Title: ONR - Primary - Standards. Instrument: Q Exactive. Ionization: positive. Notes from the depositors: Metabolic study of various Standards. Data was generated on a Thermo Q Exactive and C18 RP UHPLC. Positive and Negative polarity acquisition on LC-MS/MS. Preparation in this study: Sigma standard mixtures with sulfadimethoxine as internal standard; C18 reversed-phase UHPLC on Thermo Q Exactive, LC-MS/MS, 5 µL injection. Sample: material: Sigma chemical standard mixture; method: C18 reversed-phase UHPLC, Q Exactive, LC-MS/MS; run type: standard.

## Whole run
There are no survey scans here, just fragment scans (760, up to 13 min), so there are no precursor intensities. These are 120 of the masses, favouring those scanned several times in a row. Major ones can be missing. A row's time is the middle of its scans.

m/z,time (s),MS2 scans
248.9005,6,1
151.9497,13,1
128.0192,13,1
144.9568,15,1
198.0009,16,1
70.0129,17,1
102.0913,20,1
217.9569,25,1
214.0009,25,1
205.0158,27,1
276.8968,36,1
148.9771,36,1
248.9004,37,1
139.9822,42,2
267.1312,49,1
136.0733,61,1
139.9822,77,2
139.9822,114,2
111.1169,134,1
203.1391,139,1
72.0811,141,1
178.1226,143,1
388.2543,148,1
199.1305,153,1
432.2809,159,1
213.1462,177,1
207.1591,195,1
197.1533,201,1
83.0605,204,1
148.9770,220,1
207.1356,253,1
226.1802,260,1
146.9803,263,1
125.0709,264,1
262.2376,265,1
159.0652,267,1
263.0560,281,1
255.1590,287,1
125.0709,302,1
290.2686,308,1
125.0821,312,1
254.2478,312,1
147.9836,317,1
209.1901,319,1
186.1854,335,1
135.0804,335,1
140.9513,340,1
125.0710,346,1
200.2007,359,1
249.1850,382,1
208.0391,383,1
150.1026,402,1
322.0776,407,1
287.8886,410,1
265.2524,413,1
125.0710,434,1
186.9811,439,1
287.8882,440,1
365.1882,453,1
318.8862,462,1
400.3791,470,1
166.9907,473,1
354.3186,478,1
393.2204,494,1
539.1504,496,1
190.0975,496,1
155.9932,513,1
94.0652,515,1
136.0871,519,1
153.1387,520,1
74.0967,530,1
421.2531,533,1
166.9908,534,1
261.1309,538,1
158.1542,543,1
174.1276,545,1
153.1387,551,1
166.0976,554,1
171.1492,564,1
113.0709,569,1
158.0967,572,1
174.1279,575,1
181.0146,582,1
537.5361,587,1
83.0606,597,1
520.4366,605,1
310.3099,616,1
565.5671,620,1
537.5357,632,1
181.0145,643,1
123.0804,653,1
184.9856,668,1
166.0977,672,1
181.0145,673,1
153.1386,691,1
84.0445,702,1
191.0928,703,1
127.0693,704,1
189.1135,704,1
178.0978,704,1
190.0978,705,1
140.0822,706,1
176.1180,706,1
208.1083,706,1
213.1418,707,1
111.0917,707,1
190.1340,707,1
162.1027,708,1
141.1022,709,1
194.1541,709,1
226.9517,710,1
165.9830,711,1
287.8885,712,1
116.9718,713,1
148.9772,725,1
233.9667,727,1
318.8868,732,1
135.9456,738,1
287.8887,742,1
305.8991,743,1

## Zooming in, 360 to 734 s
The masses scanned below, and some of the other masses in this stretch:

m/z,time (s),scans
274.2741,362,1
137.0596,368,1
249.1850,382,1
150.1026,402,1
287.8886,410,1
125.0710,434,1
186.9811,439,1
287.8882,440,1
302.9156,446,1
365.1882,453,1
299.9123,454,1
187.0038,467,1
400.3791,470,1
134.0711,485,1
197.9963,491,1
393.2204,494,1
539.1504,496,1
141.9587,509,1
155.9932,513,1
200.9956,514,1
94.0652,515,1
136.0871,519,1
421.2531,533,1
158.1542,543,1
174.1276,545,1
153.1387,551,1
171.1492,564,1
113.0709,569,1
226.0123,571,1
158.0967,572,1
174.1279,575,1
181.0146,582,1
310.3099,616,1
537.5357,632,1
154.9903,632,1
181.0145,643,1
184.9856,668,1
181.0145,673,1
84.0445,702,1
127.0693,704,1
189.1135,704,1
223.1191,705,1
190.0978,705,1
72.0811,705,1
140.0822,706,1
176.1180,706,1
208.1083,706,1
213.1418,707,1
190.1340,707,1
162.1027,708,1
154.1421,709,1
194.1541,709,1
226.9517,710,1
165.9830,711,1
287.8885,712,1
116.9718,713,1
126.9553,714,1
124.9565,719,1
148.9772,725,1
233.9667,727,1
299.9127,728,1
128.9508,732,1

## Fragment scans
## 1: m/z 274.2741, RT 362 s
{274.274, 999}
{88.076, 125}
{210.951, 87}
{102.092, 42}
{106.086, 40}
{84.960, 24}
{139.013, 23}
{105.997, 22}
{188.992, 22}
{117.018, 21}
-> [M+H]+ of C16H35NO2; a weak lead is Lauryldiethanolamine, CCCCCCCCCCCCN(CCO)CCO or something close to it.
Peak assignments: 88.076 C4H10NO+ | 102.092 C5H12NO+ | 106.086 C4H12NO2+ | 274.274 C16H36NO2+ (precursor)

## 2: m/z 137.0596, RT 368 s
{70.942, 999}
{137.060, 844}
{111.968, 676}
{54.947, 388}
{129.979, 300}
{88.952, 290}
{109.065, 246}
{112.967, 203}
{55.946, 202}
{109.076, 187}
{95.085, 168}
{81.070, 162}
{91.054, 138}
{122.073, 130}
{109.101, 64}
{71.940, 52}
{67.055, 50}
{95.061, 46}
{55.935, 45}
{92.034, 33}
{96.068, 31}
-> C8H9O2+; most likely C8H8O2 as [M+H]+. No structure assigned.

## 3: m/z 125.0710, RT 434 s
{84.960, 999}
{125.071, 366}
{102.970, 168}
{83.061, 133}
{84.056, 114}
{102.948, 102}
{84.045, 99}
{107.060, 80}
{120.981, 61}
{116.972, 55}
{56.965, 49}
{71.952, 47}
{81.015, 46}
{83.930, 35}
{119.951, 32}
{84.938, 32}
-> C6H9N2O+; most likely C6H8N2O as [M+H]+. No structure assigned.

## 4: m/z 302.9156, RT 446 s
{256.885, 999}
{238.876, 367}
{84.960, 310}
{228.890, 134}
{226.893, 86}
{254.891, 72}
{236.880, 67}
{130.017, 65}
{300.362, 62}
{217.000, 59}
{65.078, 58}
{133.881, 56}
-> Reads as inorganic or metal-containing ion.

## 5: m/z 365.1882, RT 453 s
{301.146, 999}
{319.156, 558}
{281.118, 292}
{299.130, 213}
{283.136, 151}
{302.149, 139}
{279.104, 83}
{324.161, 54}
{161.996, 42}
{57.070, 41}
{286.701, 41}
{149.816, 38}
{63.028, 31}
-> Candidate ion formulas, none certain: C22H25N2O3+, score 0.10. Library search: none.

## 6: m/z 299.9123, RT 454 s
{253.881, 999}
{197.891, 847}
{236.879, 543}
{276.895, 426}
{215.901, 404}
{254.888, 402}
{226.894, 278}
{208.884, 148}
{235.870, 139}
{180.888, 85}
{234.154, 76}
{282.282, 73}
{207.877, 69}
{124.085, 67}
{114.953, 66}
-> Reads as inorganic or metal-containing ion.

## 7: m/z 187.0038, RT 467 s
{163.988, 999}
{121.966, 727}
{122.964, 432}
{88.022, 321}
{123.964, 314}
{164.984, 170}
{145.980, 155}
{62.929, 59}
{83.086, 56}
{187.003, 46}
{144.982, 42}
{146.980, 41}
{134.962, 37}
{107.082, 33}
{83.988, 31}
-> Reads as inorganic or metal-containing ion.

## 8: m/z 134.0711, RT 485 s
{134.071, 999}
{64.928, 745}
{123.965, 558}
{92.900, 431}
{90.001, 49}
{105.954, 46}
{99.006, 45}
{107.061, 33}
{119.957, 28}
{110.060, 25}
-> Reads as inorganic or metal-containing ion.

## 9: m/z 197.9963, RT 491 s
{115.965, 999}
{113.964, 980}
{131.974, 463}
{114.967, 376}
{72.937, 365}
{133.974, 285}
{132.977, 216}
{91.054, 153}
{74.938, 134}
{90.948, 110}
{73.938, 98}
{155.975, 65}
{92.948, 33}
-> Reads as inorganic or metal-containing ion.

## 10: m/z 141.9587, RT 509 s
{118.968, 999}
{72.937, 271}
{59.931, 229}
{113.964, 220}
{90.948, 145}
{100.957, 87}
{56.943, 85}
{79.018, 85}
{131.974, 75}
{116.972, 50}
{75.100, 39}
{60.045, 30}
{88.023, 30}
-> Reads as inorganic or metal-containing ion.

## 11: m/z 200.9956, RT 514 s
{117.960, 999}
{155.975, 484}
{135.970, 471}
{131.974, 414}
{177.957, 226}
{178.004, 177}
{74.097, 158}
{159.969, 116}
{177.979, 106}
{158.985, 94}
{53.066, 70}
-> Reads as inorganic or metal-containing ion.

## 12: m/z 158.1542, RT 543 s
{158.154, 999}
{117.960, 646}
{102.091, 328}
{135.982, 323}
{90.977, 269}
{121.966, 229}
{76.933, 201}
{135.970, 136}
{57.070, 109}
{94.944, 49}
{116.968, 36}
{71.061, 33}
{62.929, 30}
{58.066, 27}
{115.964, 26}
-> C9H20NO+; most likely C9H19NO as [M+H]+. No structure assigned.

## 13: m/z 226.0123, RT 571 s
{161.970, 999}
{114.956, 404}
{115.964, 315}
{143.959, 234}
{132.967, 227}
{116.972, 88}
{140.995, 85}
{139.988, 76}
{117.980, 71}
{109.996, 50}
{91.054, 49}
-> Reads as inorganic or metal-containing ion.

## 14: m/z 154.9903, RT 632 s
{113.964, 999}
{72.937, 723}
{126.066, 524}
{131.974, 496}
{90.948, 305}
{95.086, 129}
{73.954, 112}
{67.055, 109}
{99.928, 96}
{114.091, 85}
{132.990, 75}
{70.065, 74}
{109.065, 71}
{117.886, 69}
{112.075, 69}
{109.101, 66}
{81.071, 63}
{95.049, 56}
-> Reads as inorganic or metal-containing ion.

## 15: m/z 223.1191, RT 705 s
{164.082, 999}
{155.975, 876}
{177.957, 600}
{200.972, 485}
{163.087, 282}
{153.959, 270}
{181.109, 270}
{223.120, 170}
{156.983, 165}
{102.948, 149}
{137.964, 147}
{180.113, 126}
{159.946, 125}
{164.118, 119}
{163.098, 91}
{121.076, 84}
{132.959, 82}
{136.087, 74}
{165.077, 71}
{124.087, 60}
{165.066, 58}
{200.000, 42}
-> Neutral losses: C2H2O to 181.109, HNCO to 180.113. No formula scored well. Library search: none.

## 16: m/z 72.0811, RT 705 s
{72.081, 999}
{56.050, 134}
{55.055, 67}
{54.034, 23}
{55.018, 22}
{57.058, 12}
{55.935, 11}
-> C4H10N+; most likely C4H9N as [M+H]+. No structure assigned.
Possible structures for C4H9N [M+H]+ (probability): Pyrrolidine, C1CCNC1 (43%) | 3-Buten-1-amine, C=CCCN (8%) | cyclopropyl(methanidyl)azanium, [CH2-][NH2+]C1CC1 (3%) | not listed (46%)
Peak assignments: 55.055 C4H7+ | 56.050 C3H6N+ | 72.081 C4H10N+ (precursor)

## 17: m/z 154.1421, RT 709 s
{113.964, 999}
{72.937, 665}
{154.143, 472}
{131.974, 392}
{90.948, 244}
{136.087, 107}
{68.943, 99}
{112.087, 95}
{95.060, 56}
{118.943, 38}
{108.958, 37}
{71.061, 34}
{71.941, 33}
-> Tentative composition C9H17N2+. The selected precursor is its M+1 isotope peak.

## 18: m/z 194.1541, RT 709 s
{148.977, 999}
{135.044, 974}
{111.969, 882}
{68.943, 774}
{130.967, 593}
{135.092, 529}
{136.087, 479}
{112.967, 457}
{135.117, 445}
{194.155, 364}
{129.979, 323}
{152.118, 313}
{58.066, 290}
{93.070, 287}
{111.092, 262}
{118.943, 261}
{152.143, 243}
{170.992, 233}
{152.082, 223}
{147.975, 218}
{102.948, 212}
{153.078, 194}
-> Tentative composition C12H20NO+. This spectrum alone may not be enough to confirm it. Some main peaks are unassigned, so the spectrum may be mixed.

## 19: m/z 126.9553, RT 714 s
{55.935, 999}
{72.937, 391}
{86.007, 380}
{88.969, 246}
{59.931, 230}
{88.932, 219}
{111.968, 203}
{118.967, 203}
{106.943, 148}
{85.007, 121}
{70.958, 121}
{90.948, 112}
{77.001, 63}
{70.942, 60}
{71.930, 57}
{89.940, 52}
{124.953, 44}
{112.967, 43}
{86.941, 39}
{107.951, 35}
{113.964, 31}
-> Reads as inorganic or metal-containing ion.

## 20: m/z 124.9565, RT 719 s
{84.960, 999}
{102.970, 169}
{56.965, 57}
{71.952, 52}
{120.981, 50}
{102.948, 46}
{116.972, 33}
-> Reads as inorganic or metal-containing ion.

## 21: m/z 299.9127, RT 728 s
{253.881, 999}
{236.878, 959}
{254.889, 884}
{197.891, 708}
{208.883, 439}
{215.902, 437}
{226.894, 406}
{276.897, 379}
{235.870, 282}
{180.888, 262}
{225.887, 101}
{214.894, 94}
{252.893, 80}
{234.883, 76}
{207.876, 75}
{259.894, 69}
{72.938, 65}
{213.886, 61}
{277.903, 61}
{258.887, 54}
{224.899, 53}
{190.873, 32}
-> Reads as inorganic or metal-containing ion.

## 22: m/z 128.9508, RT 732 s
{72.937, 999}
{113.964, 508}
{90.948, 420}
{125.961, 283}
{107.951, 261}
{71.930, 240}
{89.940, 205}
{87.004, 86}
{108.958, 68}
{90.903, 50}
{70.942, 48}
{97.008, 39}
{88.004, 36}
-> Reads as inorganic or metal-containing ion.

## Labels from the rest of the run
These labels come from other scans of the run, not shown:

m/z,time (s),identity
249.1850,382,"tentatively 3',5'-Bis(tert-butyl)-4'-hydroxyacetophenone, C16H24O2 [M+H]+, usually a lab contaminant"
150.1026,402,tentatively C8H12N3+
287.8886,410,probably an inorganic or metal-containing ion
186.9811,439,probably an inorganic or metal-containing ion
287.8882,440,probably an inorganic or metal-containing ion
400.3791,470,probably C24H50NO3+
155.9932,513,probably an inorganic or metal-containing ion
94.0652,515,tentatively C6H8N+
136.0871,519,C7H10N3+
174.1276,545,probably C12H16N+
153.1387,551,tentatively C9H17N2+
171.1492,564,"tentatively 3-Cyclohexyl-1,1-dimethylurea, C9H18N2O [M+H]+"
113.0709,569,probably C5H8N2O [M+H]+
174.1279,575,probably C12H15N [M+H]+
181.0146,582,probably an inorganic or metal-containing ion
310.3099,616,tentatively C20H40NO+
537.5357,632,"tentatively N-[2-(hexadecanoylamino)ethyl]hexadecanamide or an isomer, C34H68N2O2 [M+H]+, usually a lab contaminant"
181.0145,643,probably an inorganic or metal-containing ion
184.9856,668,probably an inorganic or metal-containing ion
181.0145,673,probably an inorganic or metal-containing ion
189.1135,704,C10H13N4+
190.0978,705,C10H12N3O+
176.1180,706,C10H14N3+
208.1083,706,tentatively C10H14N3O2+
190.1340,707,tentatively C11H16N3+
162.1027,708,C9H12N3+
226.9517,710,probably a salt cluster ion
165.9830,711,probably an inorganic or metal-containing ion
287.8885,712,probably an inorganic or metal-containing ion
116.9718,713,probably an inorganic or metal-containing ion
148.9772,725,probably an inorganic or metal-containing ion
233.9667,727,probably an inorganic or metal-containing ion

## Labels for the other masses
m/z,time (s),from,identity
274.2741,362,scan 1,"tentatively Lauryldiethanolamine or an isomer, C16H35NO2 [M+H]+, usually a lab contaminant"
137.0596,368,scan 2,probably C8H8O2 [M+H]+
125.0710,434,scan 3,probably C6H8N2O [M+H]+
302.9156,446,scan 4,probably an inorganic or metal-containing ion
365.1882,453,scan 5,not assigned
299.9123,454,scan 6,probably an inorganic or metal-containing ion
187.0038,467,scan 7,probably an inorganic or metal-containing ion
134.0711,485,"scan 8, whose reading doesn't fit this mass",not assigned
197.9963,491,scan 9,probably an inorganic or metal-containing ion
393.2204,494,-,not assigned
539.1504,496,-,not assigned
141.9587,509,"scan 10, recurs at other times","probably an inorganic or metal-containing ion (perhaps background, or a peak's tail)"
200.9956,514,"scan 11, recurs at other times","probably an inorganic or metal-containing ion (perhaps background, or a peak's tail)"
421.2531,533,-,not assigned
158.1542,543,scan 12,probably C9H19NO [M+H]+
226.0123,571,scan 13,probably an inorganic or metal-containing ion
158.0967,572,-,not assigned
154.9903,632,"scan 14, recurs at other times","probably an inorganic or metal-containing ion (perhaps background, or a peak's tail)"
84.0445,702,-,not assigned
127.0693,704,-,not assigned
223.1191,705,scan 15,not assigned
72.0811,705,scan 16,probably C4H9N [M+H]+
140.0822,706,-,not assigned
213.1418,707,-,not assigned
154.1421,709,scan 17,perhaps an isotope peak of C9H17N2+
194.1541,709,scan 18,tentatively C12H20NO+ (the spectrum may be mixed)
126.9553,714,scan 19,probably an inorganic or metal-containing ion
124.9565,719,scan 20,probably an inorganic or metal-containing ion
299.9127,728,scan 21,probably an inorganic or metal-containing ion
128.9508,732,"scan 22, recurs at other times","probably an inorganic or metal-containing ion (perhaps background, or a peak's tail)"